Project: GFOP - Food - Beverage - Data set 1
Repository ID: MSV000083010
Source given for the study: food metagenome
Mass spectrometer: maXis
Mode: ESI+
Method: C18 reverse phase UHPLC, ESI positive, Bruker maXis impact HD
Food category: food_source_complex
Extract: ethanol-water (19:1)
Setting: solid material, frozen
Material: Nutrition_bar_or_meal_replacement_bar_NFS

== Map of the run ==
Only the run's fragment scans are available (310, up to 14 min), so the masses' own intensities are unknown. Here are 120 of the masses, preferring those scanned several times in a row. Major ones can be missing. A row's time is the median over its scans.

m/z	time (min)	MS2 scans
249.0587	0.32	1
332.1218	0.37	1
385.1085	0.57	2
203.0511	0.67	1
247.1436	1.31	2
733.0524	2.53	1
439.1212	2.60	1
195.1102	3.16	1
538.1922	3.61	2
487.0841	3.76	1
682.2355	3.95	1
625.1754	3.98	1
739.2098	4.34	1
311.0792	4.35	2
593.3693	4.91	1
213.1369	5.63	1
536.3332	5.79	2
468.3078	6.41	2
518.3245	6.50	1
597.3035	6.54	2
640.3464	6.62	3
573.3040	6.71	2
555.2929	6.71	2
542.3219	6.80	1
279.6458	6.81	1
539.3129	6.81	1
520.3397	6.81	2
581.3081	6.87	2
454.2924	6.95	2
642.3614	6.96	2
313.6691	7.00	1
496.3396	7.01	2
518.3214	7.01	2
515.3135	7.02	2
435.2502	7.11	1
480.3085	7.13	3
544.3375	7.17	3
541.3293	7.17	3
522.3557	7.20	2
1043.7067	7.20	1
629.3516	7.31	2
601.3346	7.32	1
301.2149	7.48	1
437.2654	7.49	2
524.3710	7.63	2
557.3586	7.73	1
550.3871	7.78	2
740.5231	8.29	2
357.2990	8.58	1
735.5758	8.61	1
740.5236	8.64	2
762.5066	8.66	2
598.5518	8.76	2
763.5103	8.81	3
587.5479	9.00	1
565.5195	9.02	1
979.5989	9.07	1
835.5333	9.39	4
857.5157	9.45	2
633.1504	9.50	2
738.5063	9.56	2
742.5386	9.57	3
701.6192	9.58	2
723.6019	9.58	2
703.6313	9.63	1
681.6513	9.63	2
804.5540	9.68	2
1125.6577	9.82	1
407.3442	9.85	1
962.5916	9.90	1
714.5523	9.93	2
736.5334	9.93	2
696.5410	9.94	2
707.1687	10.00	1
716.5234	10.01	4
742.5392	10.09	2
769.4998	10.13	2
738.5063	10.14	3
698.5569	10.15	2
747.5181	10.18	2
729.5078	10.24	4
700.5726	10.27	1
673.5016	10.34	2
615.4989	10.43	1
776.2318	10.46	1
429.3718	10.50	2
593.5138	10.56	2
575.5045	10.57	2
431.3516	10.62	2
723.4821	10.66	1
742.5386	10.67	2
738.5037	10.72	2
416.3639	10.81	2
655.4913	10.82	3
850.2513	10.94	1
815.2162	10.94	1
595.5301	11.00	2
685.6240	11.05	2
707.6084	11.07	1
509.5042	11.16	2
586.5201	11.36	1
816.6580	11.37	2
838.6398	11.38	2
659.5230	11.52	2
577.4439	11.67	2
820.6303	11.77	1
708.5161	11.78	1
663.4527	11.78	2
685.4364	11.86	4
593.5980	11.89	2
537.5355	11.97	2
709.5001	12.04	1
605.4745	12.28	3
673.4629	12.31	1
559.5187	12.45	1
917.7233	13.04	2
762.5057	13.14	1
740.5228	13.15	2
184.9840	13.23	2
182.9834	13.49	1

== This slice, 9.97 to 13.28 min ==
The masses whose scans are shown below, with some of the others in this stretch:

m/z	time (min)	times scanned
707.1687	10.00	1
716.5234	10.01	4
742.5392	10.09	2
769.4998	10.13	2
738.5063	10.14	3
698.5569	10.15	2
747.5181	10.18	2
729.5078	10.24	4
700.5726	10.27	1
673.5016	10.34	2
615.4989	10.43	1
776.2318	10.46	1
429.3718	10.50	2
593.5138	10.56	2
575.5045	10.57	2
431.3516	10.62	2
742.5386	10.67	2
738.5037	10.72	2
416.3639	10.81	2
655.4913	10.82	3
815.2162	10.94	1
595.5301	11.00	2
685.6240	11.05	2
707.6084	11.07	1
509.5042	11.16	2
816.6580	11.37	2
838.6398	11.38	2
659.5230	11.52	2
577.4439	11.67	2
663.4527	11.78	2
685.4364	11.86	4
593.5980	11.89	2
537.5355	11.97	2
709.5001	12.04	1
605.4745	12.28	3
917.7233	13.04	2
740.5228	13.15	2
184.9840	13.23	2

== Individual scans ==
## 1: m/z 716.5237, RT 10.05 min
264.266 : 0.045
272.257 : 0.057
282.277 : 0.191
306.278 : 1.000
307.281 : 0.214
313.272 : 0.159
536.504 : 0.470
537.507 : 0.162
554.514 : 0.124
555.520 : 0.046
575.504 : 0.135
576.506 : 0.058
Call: Likely formula C39H74NO8P ([M+H]+, ion C39H75NO8P+). Class: Glycerophospholipids.
Peaks: 264.266 = C18H34N+; 272.257 = C16H34NO2+; 282.277 = C18H36NO+; 306.278 = C20H36NO+; 313.272 = C19H37O3+

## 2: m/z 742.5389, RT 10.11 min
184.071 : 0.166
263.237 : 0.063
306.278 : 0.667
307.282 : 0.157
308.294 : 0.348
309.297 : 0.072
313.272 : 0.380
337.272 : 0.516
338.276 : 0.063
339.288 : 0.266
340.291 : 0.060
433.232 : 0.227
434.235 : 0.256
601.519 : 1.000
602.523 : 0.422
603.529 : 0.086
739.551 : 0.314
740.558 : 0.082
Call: The ion is C41H77NO8P+. Class: Glycerophospholipids.
Peaks: 184.071 = C5H15NO4P+; 306.278 = C20H36NO+; 308.294 = C20H38NO+; 313.272 = C19H37O3+; 337.272 = C21H37O3+; 339.288 = C21H39O3+; 433.232 = C21H38O7P+; 603.529 = C39H71O4+ loss of C2H6NO4P

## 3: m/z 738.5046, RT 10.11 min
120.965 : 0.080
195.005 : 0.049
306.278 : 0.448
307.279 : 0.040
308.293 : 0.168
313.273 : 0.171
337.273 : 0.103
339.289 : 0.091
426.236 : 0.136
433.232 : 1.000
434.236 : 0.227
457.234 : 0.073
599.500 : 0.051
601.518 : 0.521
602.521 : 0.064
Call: Ion formula probably C39H74NNaO8P+. Class: Glycerophospholipids.
Peaks: 306.278 = C20H36NO+; 308.293 = C20H38NO+; 313.273 = C19H37O3+; 339.289 = C21H39O3+; 457.234 = C23H38O7P+

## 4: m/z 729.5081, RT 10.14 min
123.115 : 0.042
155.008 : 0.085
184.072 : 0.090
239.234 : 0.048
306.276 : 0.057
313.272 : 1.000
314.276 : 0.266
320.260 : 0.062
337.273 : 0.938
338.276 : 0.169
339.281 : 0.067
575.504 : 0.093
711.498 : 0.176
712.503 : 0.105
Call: Ion formula probably C40H74O9P+. This ion alone may not settle the call.
Peaks: 123.115 = C9H15+; 155.008 = C3H8O5P+; 239.234 = C16H31O+; 313.272 = C19H37O3+; 337.273 = C21H37O3+; 712.503 = C40H73O8P+•

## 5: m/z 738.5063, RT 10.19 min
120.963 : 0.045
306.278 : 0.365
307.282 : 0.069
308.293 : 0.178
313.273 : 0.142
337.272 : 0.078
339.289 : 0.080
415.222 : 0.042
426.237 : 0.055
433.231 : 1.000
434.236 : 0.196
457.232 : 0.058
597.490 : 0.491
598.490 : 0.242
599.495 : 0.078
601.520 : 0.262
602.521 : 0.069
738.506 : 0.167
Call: Ion formula probably C39H74NNaO8P+.
Peaks: 306.278 = C20H36NO+; 308.293 = C20H38NO+; 313.273 = C19H37O3+; 337.272 = C21H37O3+; 415.222 = C21H36O6P+; 457.232 = C23H38O7P+; 738.506 = C39H74NNaO8P+ precursor

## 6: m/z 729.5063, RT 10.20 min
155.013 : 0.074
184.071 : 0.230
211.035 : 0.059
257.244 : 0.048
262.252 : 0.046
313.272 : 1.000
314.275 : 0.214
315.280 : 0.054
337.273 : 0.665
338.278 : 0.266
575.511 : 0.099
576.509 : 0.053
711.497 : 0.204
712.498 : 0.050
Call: Ion formula probably C40H74O9P+.
Peaks: 211.035 = C6H12O6P+; 257.244 = C16H33O2+; 313.272 = C19H37O3+; 337.273 = C21H37O3+

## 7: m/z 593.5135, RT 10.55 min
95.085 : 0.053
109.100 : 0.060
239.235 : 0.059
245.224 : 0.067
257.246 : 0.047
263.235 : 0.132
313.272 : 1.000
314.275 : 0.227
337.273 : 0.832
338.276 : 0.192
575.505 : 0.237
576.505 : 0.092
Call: Ion formula probably C37H69O5+.
Peaks: 95.085 = C7H11+; 109.100 = C8H13+; 239.235 = C16H31O+; 245.224 = C18H29+; 257.246 = C16H33O2+; 263.235 = C18H31O+; 313.272 = C19H37O3+; 337.273 = C21H37O3+

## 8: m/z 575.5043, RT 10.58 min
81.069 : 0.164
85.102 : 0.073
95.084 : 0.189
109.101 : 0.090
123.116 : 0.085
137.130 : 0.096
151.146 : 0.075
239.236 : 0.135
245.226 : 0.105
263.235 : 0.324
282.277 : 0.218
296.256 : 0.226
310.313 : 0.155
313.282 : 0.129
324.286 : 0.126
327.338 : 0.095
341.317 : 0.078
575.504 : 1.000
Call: Low-mass fragments fit 123.116 C9H15+, 109.101 C8H13+, 85.102 C6H13+, 81.069 C6H9+.

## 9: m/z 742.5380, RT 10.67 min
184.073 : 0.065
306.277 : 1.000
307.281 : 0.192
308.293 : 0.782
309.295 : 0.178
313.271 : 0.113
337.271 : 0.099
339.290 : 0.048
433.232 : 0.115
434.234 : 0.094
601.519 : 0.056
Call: Ion formula probably C41H77NO8P+. Class: Glycerophospholipids.
Peaks: 184.073 = C5H15NO4P+; 306.277 = C20H36NO+; 308.293 = C20H38NO+; 313.271 = C19H37O3+; 337.271 = C21H37O3+; 433.232 = C21H38O7P+

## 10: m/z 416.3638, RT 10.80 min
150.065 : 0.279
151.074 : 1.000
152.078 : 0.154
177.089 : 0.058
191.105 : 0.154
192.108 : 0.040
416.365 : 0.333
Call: Ranked ion formulas (unconfirmed): C26H46N3O+, score 0.43.

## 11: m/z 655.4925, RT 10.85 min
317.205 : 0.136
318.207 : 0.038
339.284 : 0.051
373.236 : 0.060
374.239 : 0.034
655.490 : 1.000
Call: Ion formula probably C39H68NaO6+.
Peaks: 317.205 = C18H30NaO3+; 373.236 = C23H33O4+; 374.239 = C21H35NaO4+•; 655.490 = C39H68NaO6+ precursor

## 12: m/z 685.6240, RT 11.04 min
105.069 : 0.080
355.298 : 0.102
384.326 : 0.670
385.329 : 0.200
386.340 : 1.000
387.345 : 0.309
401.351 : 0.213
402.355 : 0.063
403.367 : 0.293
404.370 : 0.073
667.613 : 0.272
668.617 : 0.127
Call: Ion formula probably C44H81N2O3+.
Ranked candidates for C44H80N2O3 [M+H]+: CCCCCCCCCCCCCCCCCC(=O)NCc1cccc(CNC(=O)CCCCCCCCCCC(O)CCCCCC)c1: 0.26; something else: 0.74
Peaks: 105.069 = C8H9+; 355.298 = C25H39O+; 384.326 = C26H42NO+; 386.340 = C26H44NO+; 401.351 = C26H45N2O+; 403.367 = C26H47N2O+; 667.613 = C44H79N2O2+ loss of H2O

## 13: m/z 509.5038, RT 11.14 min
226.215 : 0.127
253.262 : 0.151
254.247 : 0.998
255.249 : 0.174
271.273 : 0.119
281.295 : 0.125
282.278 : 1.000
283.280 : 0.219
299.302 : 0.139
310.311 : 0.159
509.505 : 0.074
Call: [M+H]+ of C32H64N2O2; a weak lead is N-[2-(tetradecanoylamino)ethyl]hexadecanamide, CCCCCCCCCCCCCCCC(=O)NCCNC(=O)CCCCCCCCCCCCC or something close to it. Class: Fatty Acyls.
Peaks: 226.215 = C14H28NO+; 253.262 = C16H33N2+; 254.247 = C16H32NO+; 271.273 = C16H35N2O+; 282.278 = C18H36NO+; 299.302 = C18H39N2O+; 509.505 = C32H65N2O2+ precursor

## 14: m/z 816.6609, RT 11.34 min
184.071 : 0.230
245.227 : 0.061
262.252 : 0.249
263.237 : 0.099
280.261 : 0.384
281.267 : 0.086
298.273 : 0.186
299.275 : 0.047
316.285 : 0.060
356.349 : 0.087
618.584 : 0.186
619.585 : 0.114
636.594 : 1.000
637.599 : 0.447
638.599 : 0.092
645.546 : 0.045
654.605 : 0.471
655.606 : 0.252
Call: The ion is C46H90NO10+. Class: Sphingolipids.
Peaks: 262.252 = C18H32N+; 263.237 = C18H31O+; 280.261 = C18H34NO+; 298.273 = C18H36NO2+; 356.349 = C22H46NO2+

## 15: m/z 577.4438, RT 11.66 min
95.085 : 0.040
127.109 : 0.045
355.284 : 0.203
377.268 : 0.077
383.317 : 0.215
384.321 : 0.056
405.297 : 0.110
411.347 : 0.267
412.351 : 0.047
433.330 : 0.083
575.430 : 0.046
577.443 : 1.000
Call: The ion is C33H62NaO6+. This ion alone may not settle the call.

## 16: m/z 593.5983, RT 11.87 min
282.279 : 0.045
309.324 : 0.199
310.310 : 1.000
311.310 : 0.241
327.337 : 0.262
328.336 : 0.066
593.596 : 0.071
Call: [M+H]+ of C38H76N2O2; probably CCCCCCCCCCCCCCCCCC(=O)NCCNC(=O)CCCCCCCCCCCCCCCCC or a near isomer. Class: Fatty Acyls.
Peaks: 282.279 = C18H36NO+; 309.324 = C20H41N2+; 310.310 = C20H40NO+; 327.337 = C20H43N2O+; 593.596 = C38H77N2O2+ precursor

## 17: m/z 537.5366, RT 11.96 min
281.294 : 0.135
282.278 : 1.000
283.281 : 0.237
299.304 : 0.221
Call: [M+H]+ of C34H68N2O2; a weak lead is N-[2-(hexadecanoylamino)ethyl]hexadecanamide, CCCCCCCCCCCCCCCC(=O)NCCNC(=O)CCCCCCCCCCCCCCC or something close to it. Class: Fatty Acyls.
Peaks: 281.294 = C18H37N2+; 282.278 = C18H36NO+; 299.304 = C18H39N2O+

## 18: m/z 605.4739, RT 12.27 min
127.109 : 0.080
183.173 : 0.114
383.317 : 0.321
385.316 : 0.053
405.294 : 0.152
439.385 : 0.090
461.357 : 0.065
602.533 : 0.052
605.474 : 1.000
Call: The ion is C35H66NaO6+. This scan alone may not settle the call.

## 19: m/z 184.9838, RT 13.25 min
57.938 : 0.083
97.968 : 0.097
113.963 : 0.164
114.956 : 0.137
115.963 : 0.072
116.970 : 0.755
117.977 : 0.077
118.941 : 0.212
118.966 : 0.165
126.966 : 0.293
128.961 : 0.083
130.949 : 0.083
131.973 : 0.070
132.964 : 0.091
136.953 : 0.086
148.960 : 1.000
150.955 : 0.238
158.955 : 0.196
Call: Reads as inorganic or metal-containing ion.

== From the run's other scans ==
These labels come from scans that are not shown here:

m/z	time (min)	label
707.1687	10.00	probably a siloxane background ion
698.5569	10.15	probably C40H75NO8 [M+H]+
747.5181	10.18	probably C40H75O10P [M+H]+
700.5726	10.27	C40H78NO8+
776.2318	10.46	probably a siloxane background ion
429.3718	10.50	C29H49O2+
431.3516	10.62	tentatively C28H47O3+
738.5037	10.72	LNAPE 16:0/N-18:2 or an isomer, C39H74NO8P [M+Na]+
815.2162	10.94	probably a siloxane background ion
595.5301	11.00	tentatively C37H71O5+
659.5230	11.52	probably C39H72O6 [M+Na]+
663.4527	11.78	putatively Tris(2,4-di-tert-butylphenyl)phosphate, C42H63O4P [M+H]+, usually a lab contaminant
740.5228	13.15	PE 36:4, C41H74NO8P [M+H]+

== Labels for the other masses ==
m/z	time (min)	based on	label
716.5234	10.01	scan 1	probably C39H74NO8P [M+H]+
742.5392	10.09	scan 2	C41H77NO8P+
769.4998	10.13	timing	probably [M+Na]+ of the molecule that gives 747.5181 (C40H75O10P)
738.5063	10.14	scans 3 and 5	tentatively C39H74NNaO8P+
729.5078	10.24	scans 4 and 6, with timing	probably [M+H-H2O]+ of the molecule that gives 747.5181 (C40H75O10P)
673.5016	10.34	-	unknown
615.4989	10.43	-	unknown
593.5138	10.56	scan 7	tentatively C37H69O5+
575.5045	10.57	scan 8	unknown
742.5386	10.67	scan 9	tentatively C41H77NO8P+
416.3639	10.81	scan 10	unknown
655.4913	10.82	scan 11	tentatively C39H68NaO6+
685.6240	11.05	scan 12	tentatively C44H81N2O3+
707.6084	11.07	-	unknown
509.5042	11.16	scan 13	tentatively N-[2-(tetradecanoylamino)ethyl]hexadecanamide or an isomer, C32H64N2O2 [M+H]+, usually a lab contaminant
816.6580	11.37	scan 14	C46H90NO10+
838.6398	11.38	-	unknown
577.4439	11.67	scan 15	probably C33H62NaO6+
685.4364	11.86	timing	probably [M+Na]+ of the molecule that gives 663.4527 (putatively Tris(2,4-di-tert-butylphenyl)phosphate), usually a lab contaminant
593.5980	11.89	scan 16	likely CCCCCCCCCCCCCCCCCC(=O)NCCNC(=O)CCCCCCCCCCCCCCCCC or an isomer, C38H76N2O2 [M+H]+, usually a lab contaminant
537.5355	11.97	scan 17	tentatively N-[2-(hexadecanoylamino)ethyl]hexadecanamide or an isomer, C34H68N2O2 [M+H]+, usually a lab contaminant
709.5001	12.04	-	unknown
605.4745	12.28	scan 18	probably C35H66NaO6+
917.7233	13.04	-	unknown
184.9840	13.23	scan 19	probably an inorganic or metal-containing ion

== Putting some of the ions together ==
- At 10.18 min, 3 masses probably come from one molecule, C40H75O10P: 747.5181 [M+H]+, 769.4998 [M+Na]+ and 729.5078 [M+H-H2O]+.
- At 11.78 min, 2 masses probably come from one molecule, putatively Tris(2,4-di-tert-butylphenyl)phosphate (C42H63O4P), usually a lab contaminant: 663.4527 [M+H]+ and 685.4364 [M+Na]+.